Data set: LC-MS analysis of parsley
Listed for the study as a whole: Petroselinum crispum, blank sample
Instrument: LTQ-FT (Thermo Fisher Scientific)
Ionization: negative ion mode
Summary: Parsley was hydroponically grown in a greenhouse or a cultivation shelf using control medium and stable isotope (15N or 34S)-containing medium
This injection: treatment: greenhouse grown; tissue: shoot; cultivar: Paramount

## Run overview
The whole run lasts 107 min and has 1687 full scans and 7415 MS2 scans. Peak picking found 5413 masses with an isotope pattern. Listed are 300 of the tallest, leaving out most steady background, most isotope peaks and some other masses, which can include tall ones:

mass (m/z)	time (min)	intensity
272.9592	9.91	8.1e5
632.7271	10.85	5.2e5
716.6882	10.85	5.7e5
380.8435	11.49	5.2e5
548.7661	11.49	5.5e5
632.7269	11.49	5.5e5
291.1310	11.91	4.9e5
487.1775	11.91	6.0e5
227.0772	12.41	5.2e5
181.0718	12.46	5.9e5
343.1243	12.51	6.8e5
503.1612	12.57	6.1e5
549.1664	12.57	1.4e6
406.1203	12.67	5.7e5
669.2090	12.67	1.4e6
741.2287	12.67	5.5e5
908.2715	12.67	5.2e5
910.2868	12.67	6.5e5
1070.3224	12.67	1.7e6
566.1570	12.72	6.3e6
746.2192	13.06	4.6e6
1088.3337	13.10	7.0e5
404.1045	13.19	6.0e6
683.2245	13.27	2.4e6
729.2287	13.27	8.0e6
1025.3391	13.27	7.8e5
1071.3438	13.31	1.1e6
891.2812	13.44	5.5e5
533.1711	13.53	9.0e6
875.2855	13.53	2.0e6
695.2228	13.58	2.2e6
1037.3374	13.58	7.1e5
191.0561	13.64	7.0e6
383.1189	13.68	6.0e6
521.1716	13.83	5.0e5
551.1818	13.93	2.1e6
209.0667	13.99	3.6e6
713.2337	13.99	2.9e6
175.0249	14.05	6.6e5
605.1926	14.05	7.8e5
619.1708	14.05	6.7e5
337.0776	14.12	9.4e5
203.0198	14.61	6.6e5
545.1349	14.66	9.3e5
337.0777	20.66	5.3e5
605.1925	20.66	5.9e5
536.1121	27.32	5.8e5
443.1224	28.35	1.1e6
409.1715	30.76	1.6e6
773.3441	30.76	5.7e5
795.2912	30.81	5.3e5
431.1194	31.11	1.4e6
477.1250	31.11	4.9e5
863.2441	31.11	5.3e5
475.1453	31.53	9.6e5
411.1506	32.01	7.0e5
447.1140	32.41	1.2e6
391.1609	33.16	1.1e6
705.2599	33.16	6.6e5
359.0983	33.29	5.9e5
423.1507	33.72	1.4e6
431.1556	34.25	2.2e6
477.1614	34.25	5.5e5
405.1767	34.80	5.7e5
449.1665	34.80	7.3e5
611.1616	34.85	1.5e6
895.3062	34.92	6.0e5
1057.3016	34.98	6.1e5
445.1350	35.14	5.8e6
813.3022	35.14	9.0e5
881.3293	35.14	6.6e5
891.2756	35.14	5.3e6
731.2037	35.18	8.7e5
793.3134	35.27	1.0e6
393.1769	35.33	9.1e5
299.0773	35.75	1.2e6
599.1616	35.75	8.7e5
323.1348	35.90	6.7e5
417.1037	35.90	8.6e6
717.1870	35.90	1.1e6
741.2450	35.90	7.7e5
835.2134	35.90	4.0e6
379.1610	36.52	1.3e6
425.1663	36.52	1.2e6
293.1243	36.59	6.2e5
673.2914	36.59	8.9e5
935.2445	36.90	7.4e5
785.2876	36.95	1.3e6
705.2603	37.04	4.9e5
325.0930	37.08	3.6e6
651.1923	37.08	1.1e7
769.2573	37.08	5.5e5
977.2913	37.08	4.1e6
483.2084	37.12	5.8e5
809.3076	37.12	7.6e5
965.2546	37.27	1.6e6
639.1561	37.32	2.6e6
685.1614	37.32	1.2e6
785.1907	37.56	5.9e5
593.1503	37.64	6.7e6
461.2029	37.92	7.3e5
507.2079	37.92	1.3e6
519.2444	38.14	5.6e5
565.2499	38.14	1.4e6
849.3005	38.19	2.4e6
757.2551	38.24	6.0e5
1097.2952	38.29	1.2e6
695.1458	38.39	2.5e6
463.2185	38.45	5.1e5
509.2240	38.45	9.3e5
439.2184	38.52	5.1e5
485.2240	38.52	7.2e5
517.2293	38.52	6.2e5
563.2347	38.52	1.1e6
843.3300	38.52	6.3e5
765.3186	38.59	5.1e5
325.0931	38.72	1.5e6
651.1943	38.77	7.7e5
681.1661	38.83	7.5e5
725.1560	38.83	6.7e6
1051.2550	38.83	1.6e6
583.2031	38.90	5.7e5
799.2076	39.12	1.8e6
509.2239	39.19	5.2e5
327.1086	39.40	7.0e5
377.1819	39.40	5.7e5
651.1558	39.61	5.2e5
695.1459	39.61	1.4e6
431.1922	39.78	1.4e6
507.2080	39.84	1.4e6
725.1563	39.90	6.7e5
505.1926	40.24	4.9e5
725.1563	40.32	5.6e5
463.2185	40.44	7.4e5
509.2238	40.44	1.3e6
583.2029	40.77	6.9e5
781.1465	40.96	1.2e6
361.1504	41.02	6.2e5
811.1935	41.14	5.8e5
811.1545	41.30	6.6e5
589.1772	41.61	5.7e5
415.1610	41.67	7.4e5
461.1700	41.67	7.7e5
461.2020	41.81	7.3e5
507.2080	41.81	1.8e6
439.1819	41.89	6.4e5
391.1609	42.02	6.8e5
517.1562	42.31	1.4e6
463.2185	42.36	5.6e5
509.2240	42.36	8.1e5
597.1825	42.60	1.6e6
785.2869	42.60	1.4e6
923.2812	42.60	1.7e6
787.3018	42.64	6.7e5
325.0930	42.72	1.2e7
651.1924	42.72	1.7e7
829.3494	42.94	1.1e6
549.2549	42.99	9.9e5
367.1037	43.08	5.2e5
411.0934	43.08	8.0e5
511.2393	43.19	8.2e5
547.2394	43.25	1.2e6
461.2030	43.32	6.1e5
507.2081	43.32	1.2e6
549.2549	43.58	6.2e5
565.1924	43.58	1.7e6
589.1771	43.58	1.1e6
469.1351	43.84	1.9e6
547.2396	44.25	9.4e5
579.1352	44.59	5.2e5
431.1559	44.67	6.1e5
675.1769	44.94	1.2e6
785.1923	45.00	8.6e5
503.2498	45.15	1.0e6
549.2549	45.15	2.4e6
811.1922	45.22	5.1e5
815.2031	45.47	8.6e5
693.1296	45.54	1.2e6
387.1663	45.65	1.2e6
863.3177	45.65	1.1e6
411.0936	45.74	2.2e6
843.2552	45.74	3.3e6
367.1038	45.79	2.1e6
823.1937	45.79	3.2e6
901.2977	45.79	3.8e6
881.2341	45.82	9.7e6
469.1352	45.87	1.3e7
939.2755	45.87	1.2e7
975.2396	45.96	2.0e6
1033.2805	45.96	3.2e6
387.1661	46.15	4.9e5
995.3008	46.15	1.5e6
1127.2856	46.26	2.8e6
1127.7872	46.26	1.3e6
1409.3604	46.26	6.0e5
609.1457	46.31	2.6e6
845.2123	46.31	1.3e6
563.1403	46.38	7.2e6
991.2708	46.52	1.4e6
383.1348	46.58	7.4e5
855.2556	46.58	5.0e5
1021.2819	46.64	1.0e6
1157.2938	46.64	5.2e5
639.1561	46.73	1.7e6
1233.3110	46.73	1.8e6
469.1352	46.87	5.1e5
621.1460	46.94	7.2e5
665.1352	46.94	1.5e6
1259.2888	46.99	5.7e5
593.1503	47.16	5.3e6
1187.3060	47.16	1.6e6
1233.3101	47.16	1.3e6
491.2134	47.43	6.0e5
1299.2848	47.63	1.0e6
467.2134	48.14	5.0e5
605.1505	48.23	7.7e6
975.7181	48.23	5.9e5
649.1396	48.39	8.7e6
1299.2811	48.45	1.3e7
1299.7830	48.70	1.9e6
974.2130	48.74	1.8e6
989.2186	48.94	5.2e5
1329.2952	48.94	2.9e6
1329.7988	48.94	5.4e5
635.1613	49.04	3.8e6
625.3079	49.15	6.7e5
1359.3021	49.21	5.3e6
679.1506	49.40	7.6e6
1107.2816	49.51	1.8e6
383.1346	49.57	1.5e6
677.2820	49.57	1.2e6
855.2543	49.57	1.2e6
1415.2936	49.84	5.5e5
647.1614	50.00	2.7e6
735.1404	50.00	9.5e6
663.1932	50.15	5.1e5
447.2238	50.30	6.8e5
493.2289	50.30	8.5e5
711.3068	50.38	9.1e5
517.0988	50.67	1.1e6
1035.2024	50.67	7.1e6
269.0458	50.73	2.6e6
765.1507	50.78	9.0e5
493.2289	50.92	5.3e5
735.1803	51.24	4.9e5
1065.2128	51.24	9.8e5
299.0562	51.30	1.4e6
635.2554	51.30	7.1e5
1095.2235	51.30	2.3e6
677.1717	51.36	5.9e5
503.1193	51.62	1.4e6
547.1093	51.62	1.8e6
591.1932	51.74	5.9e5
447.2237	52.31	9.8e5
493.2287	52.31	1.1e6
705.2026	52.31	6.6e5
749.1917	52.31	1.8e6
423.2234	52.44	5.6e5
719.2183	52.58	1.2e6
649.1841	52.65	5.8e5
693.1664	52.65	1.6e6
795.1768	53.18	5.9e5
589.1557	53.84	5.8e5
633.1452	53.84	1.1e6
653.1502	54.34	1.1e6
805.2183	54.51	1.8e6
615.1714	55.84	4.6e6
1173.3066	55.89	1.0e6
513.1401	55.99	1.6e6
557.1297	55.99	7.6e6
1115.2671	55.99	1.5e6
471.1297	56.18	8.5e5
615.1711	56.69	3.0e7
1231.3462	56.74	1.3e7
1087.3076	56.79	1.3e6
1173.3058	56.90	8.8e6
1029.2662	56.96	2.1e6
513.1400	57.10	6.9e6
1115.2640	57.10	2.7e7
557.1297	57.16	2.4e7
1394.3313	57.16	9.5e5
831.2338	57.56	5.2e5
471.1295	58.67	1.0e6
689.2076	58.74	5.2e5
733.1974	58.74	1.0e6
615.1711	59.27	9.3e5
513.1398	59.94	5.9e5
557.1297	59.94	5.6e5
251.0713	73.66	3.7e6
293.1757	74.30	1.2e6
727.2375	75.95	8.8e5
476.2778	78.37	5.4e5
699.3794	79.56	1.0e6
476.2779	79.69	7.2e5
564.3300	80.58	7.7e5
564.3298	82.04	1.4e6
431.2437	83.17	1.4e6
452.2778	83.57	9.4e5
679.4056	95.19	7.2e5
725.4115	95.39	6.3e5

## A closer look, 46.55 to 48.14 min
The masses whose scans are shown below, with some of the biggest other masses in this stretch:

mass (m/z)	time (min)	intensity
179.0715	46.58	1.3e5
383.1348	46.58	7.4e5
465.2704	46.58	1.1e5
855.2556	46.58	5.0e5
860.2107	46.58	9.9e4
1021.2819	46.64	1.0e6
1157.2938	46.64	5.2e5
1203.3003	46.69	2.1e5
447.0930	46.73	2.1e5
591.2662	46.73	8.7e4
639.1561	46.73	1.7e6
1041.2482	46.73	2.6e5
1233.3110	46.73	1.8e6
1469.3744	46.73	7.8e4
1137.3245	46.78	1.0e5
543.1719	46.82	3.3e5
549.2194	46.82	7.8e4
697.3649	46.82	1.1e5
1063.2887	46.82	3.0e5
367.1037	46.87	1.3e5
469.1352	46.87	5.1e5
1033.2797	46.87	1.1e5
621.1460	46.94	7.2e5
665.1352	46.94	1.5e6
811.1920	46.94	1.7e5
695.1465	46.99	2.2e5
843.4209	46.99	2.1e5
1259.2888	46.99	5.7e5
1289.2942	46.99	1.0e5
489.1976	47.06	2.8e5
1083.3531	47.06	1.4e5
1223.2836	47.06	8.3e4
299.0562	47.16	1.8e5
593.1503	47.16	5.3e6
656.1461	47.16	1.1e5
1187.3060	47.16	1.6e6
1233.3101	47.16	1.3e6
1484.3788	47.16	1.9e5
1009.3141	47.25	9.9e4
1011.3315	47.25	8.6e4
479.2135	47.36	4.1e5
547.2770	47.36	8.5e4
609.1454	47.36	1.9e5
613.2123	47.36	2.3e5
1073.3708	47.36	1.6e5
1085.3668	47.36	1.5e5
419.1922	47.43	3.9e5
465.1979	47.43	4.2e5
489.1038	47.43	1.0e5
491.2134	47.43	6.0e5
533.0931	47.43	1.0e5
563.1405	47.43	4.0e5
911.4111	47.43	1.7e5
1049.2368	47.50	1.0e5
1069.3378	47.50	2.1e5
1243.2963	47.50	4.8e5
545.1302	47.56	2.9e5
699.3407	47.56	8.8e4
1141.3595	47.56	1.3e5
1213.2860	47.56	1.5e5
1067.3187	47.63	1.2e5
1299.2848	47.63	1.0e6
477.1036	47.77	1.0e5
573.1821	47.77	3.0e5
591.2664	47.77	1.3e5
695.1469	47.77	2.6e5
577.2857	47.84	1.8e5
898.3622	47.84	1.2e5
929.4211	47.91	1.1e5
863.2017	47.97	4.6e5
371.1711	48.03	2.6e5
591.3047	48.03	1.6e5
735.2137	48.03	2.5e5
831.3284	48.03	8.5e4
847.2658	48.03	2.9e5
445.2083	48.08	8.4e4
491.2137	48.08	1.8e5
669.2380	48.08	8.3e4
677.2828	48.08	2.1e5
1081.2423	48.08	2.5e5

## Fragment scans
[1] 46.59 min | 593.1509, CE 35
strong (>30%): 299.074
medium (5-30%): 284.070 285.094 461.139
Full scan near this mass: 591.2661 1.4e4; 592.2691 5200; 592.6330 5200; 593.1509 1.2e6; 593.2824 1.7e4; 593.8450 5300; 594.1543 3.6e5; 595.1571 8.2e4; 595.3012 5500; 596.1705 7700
Tentative composition C27H29O15-. This scan alone may not settle the call.

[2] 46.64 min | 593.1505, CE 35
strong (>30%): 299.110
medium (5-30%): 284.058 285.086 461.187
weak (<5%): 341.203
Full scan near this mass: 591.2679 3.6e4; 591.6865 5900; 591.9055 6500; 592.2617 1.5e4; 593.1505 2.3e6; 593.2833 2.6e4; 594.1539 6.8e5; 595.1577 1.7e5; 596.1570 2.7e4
Tentative composition C27H29O15-. This scan alone may not settle the call.

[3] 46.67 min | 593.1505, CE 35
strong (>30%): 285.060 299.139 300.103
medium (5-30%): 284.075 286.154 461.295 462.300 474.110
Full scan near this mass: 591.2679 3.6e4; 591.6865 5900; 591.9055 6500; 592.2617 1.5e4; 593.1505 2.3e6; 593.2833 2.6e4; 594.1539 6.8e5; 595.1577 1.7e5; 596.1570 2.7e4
Tentative composition C27H29O15-. This scan alone may not settle the call.

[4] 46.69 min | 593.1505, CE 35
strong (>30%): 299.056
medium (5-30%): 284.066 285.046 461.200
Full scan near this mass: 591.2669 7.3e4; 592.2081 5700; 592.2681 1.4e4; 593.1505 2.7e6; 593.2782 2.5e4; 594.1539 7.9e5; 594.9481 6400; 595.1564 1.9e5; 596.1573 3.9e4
Tentative composition C27H29O15-. This scan alone may not settle the call.
Ranked candidates for C26H28O13 [M+HCOO]-: COc1ccc2c(c1OC)OC1c3ccc(OC4OC(COC(=O)CC(=O)O)C(O)C(O)C4O)cc3OCC21 0.20; none of these 0.80
Assigned peaks: 299.056 = C16H11O6-; 285.046 = C8H13O11-

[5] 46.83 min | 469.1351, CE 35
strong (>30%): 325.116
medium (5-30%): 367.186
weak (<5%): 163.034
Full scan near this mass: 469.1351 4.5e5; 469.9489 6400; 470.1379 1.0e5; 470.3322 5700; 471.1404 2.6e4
Tentative composition C21H25O12-. This scan alone may not settle the call.

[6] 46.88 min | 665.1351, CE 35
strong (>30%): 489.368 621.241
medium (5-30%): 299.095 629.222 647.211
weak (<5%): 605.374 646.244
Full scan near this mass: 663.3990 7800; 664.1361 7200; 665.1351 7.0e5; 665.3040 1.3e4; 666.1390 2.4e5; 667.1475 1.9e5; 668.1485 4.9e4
Tentative composition C29H29O18-. This scan alone may not settle the call. Some main peaks are unassigned, so the spectrum may be mixed.

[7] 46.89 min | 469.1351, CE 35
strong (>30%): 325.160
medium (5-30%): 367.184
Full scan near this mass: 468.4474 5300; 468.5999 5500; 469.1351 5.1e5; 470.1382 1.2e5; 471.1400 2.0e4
Tentative composition C21H25O12-. This scan alone may not settle the call. Some main peaks are unassigned, so the spectrum may be mixed.

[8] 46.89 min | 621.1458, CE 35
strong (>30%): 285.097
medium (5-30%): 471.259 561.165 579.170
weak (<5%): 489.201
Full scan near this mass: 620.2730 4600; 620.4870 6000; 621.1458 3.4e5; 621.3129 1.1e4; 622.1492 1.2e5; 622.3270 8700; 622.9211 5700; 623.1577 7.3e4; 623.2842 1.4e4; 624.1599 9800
Tentative composition C28H29O16-. This scan alone may not settle the call.
Assigned peaks: 285.097 = C13H17O7-

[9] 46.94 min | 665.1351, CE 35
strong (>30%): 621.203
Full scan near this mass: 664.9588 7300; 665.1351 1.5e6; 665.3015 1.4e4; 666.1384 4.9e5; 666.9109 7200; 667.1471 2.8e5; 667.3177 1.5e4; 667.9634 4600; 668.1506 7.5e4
Tentative composition C29H29O18-. This scan alone may not settle the call. Some main peaks are unassigned, so the spectrum may be mixed.

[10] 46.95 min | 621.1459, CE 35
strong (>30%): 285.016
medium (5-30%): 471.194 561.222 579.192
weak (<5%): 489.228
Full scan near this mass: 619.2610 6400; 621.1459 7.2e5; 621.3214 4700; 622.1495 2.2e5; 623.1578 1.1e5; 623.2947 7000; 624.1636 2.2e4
Tentative composition C28H29O16-. This scan alone may not settle the call. Some main peaks are unassigned, so the spectrum may be mixed.

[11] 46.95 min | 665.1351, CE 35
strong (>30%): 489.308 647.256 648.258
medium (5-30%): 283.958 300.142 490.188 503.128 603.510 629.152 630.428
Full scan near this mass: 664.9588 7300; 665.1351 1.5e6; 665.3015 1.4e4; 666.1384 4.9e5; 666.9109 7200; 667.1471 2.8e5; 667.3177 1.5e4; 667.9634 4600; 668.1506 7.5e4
Tentative composition C29H29O18-. Some main peaks are unassigned, so the spectrum may be mixed.

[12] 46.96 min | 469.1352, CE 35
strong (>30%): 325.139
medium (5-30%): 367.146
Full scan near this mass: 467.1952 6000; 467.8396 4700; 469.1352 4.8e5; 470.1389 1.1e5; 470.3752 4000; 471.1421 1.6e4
Tentative composition C21H25O12-. This scan alone may not settle the call. Some main peaks are unassigned, so the spectrum may be mixed.

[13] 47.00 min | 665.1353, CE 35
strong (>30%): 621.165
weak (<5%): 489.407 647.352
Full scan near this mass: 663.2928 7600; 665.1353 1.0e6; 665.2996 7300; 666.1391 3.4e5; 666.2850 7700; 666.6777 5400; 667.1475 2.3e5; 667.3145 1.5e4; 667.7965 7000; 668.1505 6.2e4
Tentative composition C29H29O18-. This scan alone may not settle the call. Some main peaks are unassigned, so the spectrum may be mixed.

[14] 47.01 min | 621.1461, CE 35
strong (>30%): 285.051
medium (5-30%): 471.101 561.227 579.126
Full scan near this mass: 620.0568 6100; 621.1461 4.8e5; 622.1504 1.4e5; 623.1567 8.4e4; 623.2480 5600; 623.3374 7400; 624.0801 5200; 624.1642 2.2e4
Tentative composition C28H29O16-. This scan alone may not settle the call. Some main peaks are unassigned, so the spectrum may be mixed.

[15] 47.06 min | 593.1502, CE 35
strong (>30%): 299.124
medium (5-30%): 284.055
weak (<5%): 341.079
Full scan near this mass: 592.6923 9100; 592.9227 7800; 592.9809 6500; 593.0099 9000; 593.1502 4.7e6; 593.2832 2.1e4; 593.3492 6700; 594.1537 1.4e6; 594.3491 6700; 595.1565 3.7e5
Tentative composition C27H29O15-. This scan alone may not settle the call. Some main peaks are unassigned, so the spectrum may be mixed.

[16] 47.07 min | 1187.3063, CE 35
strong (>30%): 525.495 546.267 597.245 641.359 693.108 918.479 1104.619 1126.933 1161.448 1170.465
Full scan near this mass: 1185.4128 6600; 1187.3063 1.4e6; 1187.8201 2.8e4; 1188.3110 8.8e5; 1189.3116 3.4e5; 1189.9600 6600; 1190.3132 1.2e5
Tentative composition C54H59O30-. Another ion of the same compound would help confirm this. Some main peaks are unassigned, so the spectrum may be mixed.

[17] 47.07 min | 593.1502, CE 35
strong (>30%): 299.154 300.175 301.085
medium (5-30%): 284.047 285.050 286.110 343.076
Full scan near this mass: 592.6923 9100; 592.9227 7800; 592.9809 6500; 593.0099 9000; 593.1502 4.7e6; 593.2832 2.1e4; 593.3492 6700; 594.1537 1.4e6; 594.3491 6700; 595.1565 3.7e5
Tentative composition C27H29O15-. This scan alone may not settle the call.

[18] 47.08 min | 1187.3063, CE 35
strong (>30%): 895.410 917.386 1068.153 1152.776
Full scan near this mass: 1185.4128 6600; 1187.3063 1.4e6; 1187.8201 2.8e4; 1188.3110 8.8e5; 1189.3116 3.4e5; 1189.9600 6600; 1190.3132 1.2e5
Tentative composition C54H59O30-. Another ion of the same compound would help confirm this. Some main peaks are unassigned, so the spectrum may be mixed.

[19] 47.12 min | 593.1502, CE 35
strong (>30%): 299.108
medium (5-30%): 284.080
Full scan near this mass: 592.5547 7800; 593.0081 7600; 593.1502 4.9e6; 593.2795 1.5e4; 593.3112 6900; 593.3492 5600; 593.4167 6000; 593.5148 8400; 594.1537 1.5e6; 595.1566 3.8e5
Tentative composition C27H29O15-. This scan alone may not settle the call.
Assigned peaks: 299.108 = C21H15O2-

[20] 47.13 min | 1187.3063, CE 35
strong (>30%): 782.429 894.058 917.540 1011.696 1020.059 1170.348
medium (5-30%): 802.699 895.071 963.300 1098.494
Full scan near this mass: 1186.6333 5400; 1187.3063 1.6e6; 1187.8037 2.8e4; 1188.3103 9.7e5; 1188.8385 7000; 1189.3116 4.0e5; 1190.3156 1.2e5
Tentative composition C54H59O30-. Another ion of the same compound would help confirm this. Some main peaks are unassigned, so the spectrum may be mixed.

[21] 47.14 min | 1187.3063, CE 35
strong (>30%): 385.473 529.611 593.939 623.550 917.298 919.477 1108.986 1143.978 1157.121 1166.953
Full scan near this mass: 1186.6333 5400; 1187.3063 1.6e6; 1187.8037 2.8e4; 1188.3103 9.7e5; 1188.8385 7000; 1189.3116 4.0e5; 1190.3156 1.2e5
Tentative composition C54H59O30-. Another ion of the same compound would help confirm this. Some main peaks are unassigned, so the spectrum may be mixed.

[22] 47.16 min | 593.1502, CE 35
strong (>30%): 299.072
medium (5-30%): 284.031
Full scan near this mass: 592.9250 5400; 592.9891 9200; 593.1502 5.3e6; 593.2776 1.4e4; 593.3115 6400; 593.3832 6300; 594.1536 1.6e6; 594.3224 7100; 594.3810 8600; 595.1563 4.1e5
Tentative composition C27H29O15-.
Assigned peaks: 299.072 = C20H11O3-

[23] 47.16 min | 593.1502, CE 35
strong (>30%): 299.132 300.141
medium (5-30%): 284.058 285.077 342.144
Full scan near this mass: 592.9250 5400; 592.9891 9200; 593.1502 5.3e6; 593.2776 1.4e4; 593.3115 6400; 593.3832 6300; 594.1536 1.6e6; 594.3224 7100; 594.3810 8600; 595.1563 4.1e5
Tentative composition C27H29O15-. This scan alone may not settle the call.

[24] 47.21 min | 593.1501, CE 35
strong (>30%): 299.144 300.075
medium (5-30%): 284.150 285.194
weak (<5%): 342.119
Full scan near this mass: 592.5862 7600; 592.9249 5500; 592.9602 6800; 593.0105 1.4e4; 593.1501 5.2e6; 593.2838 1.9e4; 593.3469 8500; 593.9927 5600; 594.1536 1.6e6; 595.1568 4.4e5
Composition C27H29O15-; not identified further. This scan alone may not settle the call. Some main peaks are unassigned, so the spectrum may be mixed.

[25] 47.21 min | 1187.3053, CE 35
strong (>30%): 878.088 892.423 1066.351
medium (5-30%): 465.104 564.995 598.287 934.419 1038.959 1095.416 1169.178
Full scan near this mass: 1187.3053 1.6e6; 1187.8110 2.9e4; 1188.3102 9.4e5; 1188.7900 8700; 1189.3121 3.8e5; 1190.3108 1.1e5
Tentative composition C54H59O30-. This scan alone may not settle the call. Some main peaks are unassigned, so the spectrum may be mixed.

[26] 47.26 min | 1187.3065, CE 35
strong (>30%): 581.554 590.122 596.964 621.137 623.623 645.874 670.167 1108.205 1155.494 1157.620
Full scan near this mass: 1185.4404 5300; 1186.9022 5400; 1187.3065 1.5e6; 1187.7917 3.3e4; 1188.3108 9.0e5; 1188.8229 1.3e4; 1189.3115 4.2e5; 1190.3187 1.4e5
Tentative composition C54H59O30-. This scan alone may not settle the call. Some main peaks are unassigned, so the spectrum may be mixed.

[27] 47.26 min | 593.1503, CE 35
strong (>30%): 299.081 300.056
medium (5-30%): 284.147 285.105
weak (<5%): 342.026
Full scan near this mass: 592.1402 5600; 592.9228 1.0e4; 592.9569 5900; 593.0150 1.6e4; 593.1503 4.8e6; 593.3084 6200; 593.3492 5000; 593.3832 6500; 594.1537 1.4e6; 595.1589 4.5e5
Tentative composition C27H29O15-. This scan alone may not settle the call.

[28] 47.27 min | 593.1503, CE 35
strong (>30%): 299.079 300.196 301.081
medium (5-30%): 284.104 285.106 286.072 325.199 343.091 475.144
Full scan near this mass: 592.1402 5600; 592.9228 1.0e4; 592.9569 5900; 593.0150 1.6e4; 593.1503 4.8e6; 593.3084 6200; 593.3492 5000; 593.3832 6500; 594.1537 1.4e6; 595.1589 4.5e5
Tentative composition C27H29O15-. This scan alone may not settle the call.

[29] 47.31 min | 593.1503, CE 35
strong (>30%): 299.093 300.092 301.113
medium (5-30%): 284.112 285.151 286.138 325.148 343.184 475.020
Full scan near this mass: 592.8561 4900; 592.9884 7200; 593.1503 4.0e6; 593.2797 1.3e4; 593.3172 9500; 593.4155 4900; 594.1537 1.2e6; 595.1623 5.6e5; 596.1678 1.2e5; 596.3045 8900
Tentative composition C27H29O15-.

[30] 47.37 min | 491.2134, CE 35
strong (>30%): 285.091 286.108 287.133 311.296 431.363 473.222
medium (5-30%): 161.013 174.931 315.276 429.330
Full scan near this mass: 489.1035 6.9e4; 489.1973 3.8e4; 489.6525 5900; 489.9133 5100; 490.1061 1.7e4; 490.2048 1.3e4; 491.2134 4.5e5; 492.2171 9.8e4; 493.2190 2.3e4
Tentative composition C22H35O12-. This scan alone may not settle the call. Some main peaks are unassigned, so the spectrum may be mixed.

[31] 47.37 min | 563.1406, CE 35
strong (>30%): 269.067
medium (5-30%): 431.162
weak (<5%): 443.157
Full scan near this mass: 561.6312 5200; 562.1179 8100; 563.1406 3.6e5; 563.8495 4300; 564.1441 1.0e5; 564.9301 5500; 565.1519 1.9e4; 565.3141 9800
C26H27O14-; most likely C26H28O14 as [M-H]-. No structure assigned. This scan alone may not settle the call.
Assigned peaks: 269.067 = C12H13O7-

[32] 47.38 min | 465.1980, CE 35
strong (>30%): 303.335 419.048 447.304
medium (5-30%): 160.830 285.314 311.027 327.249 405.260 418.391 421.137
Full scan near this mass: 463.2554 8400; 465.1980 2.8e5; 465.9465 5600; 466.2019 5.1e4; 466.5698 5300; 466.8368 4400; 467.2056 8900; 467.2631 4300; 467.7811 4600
Tentative composition C20H33O12-. This scan alone may not settle the call. Some main peaks are unassigned, so the spectrum may be mixed.

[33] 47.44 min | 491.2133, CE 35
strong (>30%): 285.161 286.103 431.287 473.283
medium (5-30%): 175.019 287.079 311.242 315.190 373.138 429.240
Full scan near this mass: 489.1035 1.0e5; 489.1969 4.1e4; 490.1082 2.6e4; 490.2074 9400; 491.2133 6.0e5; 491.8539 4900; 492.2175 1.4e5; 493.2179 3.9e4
Tentative composition C22H35O12-. This scan alone may not settle the call. Some main peaks are unassigned, so the spectrum may be mixed.

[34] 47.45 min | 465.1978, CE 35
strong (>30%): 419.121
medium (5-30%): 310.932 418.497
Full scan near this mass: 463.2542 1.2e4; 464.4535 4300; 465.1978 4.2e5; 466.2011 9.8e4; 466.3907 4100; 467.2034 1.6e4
Tentative composition C20H33O12-. This scan alone may not settle the call. Some main peaks are unassigned, so the spectrum may be mixed.

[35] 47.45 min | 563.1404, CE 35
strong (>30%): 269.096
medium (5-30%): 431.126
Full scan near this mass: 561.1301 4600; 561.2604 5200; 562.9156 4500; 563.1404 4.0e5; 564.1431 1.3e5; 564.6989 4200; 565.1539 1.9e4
Tentative composition C26H27O14-. This scan alone may not settle the call.

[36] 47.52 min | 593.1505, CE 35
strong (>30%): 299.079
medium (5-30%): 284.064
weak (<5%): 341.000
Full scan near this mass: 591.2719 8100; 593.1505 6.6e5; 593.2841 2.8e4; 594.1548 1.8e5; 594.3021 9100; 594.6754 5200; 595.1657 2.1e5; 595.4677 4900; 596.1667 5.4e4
Composition C27H29O15-; not identified further. This scan alone may not settle the call.

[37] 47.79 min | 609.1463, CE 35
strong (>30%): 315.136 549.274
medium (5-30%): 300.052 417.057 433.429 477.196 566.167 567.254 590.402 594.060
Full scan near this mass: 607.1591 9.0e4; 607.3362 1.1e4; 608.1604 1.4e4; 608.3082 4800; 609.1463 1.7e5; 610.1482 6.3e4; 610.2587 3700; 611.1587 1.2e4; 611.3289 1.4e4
Tentative composition C27H29O16-. This scan alone may not settle the call. Some main peaks are unassigned, so the spectrum may be mixed.

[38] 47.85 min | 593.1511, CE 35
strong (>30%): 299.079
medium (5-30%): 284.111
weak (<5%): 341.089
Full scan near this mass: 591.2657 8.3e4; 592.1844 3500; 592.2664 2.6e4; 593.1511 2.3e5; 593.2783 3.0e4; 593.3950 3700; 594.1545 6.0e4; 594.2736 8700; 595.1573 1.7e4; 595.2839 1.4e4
Composition C27H29O15-; not identified further.
Assigned peaks: 341.089 = C15H17O9-; 299.079 = C13H15O8-

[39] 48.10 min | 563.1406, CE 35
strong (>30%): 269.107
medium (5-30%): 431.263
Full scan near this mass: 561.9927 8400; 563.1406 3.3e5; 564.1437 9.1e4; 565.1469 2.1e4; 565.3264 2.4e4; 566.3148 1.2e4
Composition C26H27O14-; not identified further. This scan alone may not settle the call. Some main peaks are unassigned, so the spectrum may be mixed.

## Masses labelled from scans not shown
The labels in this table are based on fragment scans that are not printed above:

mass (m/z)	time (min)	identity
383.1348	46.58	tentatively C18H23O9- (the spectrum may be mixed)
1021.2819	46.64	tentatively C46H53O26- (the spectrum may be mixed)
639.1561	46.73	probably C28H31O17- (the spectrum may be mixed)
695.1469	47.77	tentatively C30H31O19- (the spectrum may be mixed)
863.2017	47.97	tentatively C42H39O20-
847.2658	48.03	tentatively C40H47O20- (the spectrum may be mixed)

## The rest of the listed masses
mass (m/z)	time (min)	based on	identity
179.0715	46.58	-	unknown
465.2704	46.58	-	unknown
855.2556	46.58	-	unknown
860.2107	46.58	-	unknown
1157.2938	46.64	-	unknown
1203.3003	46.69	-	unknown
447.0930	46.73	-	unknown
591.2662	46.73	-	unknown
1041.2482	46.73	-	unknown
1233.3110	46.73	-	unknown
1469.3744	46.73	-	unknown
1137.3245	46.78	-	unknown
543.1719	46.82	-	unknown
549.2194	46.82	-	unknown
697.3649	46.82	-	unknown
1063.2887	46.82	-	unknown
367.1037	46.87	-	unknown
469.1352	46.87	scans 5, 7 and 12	tentatively C21H25O12-
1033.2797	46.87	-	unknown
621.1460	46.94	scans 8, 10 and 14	tentatively C28H29O16-
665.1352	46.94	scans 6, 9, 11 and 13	tentatively C29H29O18- (the spectrum may be mixed)
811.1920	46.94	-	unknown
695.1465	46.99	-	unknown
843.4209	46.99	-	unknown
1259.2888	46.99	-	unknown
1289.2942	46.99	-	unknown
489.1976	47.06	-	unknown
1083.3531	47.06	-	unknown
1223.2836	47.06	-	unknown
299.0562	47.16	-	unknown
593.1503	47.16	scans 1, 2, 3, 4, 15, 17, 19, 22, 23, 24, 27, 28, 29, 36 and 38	tentatively C27H29O15-
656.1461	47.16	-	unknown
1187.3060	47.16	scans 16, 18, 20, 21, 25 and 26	tentatively C54H59O30- (the spectrum may be mixed)
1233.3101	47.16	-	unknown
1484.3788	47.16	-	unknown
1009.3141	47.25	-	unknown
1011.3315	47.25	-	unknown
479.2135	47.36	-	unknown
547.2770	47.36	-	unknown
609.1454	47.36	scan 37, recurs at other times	tentatively C27H29O16- (the spectrum may be mixed) (perhaps background, or a peak's tail)
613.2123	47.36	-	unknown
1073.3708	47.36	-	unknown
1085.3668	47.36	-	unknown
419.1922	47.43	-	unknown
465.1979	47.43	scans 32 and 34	tentatively C20H33O12- (the spectrum may be mixed)
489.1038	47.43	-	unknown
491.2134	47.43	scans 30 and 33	tentatively C22H35O12- (the spectrum may be mixed)
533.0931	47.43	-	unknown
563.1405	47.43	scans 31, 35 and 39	probably C26H28O14 [M-H]-
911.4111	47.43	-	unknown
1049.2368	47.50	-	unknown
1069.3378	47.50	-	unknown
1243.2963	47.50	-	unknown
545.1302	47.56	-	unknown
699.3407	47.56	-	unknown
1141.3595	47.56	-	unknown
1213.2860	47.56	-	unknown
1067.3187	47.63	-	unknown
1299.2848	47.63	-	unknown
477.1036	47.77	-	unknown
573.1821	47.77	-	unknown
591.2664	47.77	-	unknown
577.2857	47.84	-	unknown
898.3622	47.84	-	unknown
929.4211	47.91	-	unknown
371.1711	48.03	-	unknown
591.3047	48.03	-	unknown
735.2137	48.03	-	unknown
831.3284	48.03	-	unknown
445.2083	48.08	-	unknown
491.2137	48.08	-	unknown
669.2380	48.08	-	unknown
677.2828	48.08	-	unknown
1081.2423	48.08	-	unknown